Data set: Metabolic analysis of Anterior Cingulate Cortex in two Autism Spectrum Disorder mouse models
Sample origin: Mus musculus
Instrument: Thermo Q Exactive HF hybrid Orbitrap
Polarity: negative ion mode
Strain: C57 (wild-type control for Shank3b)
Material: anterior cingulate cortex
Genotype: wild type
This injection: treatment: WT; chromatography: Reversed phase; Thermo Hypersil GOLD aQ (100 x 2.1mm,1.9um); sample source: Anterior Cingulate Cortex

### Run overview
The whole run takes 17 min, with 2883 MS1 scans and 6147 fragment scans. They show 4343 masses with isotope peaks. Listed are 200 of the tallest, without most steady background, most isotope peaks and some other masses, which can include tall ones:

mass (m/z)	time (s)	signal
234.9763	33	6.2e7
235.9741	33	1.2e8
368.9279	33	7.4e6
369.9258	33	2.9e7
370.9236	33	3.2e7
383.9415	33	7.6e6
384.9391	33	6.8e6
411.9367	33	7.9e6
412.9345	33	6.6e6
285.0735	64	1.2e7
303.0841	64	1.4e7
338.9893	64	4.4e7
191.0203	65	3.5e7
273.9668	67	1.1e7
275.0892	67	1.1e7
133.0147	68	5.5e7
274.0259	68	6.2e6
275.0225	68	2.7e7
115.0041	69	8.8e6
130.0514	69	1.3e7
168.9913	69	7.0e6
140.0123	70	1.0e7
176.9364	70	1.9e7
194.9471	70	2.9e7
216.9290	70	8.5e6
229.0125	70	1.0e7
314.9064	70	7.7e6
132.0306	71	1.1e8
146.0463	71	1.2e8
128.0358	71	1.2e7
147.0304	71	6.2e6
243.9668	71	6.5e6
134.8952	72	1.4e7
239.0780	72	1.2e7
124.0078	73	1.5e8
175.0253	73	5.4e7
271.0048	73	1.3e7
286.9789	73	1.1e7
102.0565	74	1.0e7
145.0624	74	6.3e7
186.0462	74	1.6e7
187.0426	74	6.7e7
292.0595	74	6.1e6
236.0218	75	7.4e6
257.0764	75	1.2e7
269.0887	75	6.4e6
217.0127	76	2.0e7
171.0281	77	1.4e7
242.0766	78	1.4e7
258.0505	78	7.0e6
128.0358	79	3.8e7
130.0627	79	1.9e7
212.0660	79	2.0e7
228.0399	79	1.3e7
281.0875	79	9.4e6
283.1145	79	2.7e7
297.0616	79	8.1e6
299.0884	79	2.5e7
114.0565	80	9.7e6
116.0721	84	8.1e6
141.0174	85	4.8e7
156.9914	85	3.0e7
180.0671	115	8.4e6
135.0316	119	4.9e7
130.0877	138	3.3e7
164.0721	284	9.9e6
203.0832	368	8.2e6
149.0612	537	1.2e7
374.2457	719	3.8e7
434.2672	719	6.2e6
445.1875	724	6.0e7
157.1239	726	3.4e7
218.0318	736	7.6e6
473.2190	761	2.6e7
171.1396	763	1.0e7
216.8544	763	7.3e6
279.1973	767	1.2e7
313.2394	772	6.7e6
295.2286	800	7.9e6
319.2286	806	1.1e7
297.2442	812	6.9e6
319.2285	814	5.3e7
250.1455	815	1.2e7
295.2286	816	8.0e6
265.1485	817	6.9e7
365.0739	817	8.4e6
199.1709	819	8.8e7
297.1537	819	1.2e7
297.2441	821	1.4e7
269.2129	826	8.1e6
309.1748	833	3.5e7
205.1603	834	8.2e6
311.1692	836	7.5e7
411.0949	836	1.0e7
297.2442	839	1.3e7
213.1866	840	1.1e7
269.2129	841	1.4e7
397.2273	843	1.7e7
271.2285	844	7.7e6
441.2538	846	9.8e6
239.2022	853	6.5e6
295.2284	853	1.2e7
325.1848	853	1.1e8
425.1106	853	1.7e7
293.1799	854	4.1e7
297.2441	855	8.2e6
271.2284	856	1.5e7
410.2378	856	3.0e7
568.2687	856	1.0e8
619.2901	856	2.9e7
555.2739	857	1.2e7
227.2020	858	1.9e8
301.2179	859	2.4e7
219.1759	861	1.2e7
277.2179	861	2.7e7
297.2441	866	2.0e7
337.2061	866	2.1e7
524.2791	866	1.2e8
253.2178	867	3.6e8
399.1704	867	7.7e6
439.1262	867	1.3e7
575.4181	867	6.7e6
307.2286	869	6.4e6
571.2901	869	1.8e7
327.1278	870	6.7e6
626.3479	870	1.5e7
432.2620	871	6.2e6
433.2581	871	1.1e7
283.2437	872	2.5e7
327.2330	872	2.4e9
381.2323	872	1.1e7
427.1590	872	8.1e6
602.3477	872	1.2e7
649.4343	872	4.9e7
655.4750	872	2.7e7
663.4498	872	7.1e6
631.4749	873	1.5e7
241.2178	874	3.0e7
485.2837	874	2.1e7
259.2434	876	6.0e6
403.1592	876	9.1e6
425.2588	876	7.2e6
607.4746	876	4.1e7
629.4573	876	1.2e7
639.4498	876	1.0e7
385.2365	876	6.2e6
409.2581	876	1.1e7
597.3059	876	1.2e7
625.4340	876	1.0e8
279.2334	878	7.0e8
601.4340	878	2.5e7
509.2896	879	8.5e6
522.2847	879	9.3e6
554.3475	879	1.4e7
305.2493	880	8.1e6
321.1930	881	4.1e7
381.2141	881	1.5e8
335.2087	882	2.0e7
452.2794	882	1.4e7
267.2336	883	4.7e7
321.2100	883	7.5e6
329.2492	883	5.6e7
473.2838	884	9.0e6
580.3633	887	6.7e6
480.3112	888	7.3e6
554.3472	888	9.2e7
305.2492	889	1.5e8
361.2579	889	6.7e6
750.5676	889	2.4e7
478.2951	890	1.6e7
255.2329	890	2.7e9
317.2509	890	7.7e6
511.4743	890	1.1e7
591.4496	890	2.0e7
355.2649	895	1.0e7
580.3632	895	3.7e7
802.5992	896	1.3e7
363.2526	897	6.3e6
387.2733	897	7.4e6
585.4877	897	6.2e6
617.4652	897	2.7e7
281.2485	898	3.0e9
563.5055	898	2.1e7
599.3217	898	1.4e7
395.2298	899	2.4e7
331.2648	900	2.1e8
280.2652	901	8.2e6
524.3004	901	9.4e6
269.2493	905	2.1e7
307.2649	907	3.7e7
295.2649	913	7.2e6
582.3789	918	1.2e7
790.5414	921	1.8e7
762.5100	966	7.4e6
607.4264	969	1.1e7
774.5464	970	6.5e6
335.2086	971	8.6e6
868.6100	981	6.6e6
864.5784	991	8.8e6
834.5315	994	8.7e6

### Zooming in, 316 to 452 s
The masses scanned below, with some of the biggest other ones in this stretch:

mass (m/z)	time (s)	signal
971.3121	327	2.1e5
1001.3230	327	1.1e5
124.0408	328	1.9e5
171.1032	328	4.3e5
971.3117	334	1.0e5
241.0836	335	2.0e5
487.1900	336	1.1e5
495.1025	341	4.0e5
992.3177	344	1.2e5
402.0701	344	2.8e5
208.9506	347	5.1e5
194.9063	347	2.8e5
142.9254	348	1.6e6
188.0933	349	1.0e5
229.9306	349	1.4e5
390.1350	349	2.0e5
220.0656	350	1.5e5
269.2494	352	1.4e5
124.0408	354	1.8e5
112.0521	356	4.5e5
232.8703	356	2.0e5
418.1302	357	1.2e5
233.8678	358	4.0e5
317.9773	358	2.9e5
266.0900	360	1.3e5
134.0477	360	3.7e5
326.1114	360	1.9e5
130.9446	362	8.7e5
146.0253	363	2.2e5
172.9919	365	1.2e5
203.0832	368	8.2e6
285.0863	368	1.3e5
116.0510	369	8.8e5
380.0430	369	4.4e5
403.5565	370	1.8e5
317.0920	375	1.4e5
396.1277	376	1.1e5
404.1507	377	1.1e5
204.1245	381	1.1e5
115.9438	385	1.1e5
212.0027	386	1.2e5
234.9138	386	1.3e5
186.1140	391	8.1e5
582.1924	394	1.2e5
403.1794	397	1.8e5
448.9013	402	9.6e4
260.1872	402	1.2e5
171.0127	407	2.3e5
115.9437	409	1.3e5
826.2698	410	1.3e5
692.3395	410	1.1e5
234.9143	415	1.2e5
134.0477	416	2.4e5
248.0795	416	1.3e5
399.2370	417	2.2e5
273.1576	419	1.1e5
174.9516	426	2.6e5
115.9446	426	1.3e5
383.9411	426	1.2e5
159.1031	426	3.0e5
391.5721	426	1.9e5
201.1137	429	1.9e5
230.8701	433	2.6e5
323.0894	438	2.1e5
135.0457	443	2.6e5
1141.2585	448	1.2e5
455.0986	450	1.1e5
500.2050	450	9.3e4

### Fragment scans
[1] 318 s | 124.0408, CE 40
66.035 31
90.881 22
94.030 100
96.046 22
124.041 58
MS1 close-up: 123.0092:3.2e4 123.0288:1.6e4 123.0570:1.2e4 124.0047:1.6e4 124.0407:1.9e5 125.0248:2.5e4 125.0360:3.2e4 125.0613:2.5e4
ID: The ion is C6H6NO2-. Class: Organooxygen compounds.
Fragment ions:
- 66.035: C4H4N- (C2H2O2 lost)
- 94.030: C5H4NO- (CH2O lost)
- 96.046: C5H6NO- (CO lost)
- 124.041: precursor

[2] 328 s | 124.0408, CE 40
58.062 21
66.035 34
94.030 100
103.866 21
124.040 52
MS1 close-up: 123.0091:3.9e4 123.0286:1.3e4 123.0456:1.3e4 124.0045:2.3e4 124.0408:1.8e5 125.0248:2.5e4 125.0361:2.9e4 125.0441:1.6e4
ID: The ion is C6H6NO2-.
Fragment ions:
- 66.035: C4H4N- (C2H2O2 lost)
- 94.030: C5H4NO- (CH2O lost)
- 124.040: precursor

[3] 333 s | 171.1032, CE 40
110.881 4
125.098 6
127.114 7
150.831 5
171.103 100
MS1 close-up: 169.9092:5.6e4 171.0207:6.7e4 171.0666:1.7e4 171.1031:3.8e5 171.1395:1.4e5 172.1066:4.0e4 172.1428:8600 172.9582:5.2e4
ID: The ion is C9H15O3-.
Fragment ions:
- 125.098: C8H13O- (CH2O2 lost)
- 127.114: C8H15O- (CO2 lost)
- 171.103: precursor

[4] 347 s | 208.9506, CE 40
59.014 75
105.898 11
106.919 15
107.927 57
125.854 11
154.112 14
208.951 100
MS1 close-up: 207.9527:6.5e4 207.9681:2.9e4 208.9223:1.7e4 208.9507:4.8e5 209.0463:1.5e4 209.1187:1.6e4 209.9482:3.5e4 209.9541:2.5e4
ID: Reads as inorganic or metal-containing ion. This scan alone may not settle the call.

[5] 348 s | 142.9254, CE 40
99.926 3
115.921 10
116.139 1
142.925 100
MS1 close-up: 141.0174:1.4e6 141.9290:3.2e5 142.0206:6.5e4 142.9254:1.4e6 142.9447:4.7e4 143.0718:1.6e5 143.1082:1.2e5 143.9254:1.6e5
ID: Best ion formula, uncertain: C3BrN2-. This scan alone may not settle the call.

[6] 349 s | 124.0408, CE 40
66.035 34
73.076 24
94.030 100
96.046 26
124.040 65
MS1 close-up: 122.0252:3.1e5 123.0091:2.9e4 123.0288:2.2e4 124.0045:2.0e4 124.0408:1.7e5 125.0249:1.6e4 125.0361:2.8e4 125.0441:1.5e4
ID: The ion is C6H6NO2-. Class: Organooxygen compounds.
Fragment ions:
- 66.035: C4H4N- (C2H2O2 lost)
- 94.030: C5H4NO- (CH2O lost)
- 96.046: C5H6NO- (CO lost)
- 124.040: precursor

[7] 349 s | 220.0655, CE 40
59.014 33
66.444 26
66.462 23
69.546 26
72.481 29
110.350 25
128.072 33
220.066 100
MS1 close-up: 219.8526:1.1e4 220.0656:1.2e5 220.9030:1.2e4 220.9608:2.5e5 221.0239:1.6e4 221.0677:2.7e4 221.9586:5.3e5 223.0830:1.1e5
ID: Likely formula C8H15NO4S ([M-H]-, ion C8H14NO4S-).

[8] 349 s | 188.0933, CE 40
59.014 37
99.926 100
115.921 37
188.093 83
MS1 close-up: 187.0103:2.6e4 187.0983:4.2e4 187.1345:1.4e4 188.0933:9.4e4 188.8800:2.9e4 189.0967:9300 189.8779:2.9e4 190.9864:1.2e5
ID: The ion is C8H14NO4-. This scan alone may not settle the call. Some main peaks are unassigned, so the spectrum may be mixed.

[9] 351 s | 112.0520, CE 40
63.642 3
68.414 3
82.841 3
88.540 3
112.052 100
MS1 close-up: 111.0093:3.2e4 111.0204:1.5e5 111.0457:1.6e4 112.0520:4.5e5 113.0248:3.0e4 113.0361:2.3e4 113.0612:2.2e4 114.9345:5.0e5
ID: Best ion formula, uncertain: C4H6N3O-. This scan alone may not settle the call.

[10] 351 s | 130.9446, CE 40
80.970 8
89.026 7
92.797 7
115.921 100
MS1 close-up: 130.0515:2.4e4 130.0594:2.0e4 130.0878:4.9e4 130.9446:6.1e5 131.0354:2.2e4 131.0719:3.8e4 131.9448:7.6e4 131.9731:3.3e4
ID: Reads as inorganic or metal-containing ion. This scan alone may not settle the call.

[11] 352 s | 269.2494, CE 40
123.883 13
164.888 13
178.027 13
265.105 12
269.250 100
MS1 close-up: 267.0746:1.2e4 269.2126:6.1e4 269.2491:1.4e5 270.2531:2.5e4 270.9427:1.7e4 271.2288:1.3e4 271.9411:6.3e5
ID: The ion is C17H33O2-.

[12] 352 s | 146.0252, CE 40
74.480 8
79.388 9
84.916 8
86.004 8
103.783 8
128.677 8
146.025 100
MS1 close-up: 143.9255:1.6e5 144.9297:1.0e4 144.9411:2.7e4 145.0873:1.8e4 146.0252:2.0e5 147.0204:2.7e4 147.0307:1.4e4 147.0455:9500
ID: Best ion formula, uncertain: C8H4NO2-. This scan alone may not settle the call.

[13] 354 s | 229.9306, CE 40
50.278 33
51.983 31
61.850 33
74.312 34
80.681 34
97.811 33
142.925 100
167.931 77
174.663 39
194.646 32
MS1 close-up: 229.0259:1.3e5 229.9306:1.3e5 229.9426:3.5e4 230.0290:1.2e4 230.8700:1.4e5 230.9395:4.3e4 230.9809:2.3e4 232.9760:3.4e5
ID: Reads as inorganic or metal-containing ion. This scan alone may not settle the call.

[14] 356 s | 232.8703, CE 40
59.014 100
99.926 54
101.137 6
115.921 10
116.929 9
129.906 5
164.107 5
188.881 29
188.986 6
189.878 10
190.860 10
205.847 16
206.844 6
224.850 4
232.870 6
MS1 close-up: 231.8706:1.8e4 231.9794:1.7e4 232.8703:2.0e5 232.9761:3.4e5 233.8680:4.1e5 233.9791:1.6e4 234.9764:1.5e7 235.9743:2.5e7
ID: Reads as inorganic or metal-containing ion. The spectrum may be mixed.

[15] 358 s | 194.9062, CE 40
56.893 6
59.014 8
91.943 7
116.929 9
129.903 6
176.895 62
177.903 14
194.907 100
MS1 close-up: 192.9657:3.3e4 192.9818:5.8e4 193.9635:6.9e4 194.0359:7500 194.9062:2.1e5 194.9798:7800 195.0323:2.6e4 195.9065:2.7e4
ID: Reads as inorganic or metal-containing ion.

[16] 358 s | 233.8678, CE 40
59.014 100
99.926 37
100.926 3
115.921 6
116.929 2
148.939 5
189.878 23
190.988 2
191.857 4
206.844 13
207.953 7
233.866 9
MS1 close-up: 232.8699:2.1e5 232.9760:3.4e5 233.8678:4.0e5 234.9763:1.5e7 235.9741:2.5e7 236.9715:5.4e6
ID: Reads as inorganic or metal-containing ion.

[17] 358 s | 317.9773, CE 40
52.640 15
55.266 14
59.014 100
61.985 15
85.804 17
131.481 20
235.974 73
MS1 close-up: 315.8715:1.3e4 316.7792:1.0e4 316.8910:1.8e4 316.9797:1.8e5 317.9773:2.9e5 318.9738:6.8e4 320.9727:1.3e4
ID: Reads as salt cluster ion (C6H11NO8PNaK-).

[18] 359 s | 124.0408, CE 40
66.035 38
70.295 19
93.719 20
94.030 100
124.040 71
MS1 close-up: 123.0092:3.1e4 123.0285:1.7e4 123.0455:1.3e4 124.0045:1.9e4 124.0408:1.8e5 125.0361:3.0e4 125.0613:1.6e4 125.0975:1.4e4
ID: The ion is C6H6NO2-. Class: Organooxygen compounds.
Fragment ions:
- 66.035: C4H4N- (C2H2O2 lost)
- 94.030: C5H4NO- (CH2O lost)
- 124.040: precursor

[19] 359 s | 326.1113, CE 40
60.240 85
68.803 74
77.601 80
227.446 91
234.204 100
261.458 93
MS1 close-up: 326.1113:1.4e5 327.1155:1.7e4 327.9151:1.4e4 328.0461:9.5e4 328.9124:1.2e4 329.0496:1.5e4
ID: Best ion formula, uncertain: C12H16N5O6-. This ion alone may not settle the call. Some main peaks are unassigned, so the spectrum may be mixed.

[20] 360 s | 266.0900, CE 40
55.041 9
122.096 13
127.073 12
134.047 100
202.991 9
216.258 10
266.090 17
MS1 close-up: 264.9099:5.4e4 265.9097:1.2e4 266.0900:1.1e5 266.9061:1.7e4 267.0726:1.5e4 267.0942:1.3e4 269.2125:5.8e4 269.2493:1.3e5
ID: [M-H]- of C10H13N5O4; a weak lead is Adenosine, Nc1ncnc2c1ncn2C1OC(CO)C(O)C1O or something close to it.
Fragment ions:
- 134.047: C5H4N5- (C5H8O4 lost)
- 266.090: precursor
Structure candidates for C10H13N5O4 [M-H]-, most likely first:
- Adenosine, Nc1ncnc2c1ncn2C1OC(CO)C(O)C1O (47%)
- 2-(hydroxymethyl)-5-(2-imino-1H-purin-9-yl)oxolane-3,4-diol, N=c1nc2c(c[nH]1)ncn2C1OC(CO)C(O)C1O (8%)
- Nc1nncc2c1ncn2C1OC(CO)C(O)C1O (6%)
- none of these (39%)

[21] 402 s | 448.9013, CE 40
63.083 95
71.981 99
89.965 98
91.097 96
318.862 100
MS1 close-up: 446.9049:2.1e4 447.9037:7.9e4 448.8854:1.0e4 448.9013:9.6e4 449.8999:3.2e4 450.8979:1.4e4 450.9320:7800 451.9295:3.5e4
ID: Reads as inorganic or metal-containing ion.

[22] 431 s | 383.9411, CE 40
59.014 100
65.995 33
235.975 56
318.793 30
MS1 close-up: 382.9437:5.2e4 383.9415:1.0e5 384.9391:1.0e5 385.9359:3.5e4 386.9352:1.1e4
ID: Reads as inorganic or metal-containing ion. This scan alone may not settle the call.

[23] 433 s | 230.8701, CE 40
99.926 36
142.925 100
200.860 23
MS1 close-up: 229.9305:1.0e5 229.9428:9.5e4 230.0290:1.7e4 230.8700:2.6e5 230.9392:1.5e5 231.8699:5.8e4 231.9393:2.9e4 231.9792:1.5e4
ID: Reads as inorganic or metal-containing ion.

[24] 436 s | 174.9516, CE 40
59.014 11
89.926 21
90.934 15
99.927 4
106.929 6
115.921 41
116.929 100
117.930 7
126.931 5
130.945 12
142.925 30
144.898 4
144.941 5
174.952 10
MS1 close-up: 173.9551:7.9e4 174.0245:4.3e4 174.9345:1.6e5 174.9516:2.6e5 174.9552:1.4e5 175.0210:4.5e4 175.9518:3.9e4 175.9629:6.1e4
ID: Reads as inorganic or metal-containing ion. The spectrum may be mixed.

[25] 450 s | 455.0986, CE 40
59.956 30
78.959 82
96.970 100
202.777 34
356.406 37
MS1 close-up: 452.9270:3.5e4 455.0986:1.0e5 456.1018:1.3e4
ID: Best structure, with high confidence: flavin mononucleotide, Cc1cc2nc3c(O)nc(=O)nc-3n(CC(O)C(O)C(O)COP(=O)(O)O)c2cc1C (C17H21N4O9P, [M-H]-). Class: Pteridines and derivatives.
Fragment ions:
- 78.959: O3P- metaphosphate
- 96.970: H2O4P- dihydrogen phosphate
Structure candidates for C17H21N4O9P [M-H]-, most likely first:
- flavin mononucleotide, Cc1cc2nc3c(O)nc(=O)nc-3n(CC(O)C(O)C(O)COP(=O)(O)O)c2cc1C (97%)
- none of these (3%)

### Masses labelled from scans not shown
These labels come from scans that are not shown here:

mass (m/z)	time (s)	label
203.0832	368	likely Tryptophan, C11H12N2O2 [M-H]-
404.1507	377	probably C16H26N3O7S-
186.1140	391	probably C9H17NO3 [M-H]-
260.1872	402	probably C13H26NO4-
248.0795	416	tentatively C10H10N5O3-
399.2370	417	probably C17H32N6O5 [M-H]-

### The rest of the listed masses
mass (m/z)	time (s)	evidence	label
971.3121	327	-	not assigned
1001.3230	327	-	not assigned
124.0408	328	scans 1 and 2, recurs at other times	C6H6NO2- (perhaps background, or a peak's tail)
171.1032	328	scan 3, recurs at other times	C9H15O3- (perhaps background, or a peak's tail)
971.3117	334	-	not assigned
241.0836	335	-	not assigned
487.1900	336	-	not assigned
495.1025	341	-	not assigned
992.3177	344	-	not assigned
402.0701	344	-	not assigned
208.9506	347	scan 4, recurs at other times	probably an inorganic or metal-containing ion (perhaps background, or a peak's tail)
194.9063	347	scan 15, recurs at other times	probably an inorganic or metal-containing ion (perhaps background, or a peak's tail)
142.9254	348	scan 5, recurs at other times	tentatively C3BrN2- (perhaps background, or a peak's tail)
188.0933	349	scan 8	probably C8H14NO4- (the spectrum may be mixed)
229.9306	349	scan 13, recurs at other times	probably an inorganic or metal-containing ion (perhaps background, or a peak's tail)
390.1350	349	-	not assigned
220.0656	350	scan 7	probably C8H15NO4S [M-H]-
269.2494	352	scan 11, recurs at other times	probably C17H33O2- (perhaps background, or a peak's tail)
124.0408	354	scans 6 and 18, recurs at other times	C6H6NO2- (perhaps background, or a peak's tail)
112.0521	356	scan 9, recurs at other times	tentatively C4H6N3O- (perhaps background, or a peak's tail)
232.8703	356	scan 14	probably an inorganic or metal-containing ion
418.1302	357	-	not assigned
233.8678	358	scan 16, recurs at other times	probably an inorganic or metal-containing ion (perhaps background, or a peak's tail)
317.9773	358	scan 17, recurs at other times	probably a salt cluster ion (perhaps background, or a peak's tail)
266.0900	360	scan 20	tentatively Adenosine or an isomer, C10H13N5O4 [M-H]-
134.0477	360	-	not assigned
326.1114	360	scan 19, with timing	probably [M+CH3COO]- of the molecule that gives 266.0900 (tentatively Adenosine or an isomer)
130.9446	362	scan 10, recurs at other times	probably an inorganic or metal-containing ion (perhaps background, or a peak's tail)
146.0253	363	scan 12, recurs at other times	tentatively C8H4NO2- (perhaps background, or a peak's tail)
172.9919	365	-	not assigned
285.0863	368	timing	probably [M-H+CH3COONa]- of the molecule that gives 203.0832 (likely Tryptophan)
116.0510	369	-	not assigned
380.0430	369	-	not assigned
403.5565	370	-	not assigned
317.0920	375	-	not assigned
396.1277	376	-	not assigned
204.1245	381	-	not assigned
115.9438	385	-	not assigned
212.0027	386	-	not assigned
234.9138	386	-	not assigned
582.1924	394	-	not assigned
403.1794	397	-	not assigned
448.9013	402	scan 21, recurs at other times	probably an inorganic or metal-containing ion (perhaps background, or a peak's tail)
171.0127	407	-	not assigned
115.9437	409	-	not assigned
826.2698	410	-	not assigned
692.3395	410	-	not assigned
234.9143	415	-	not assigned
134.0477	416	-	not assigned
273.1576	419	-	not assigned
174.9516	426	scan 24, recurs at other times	probably an inorganic or metal-containing ion (perhaps background, or a peak's tail)
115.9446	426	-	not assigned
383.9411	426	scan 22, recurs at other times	probably an inorganic or metal-containing ion (perhaps background, or a peak's tail)
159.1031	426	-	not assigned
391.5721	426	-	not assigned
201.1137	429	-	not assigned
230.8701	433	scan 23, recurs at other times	probably an inorganic or metal-containing ion (perhaps background, or a peak's tail)
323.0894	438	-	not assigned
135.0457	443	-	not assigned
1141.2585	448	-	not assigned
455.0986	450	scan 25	flavin mononucleotide, C17H21N4O9P [M-H]-
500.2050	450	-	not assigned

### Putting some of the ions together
- At 360 s, 2 masses probably come from one molecule, tentatively Adenosine or an isomer (C10H13N5O4): 266.0900 [M-H]- and 326.1114 [M+CH3COO]-.
- At 368 s, 2 masses probably come from one molecule, likely Tryptophan (C11H12N2O2): 203.0832 [M-H]- and 285.0863 [M-H+CH3COONa]-.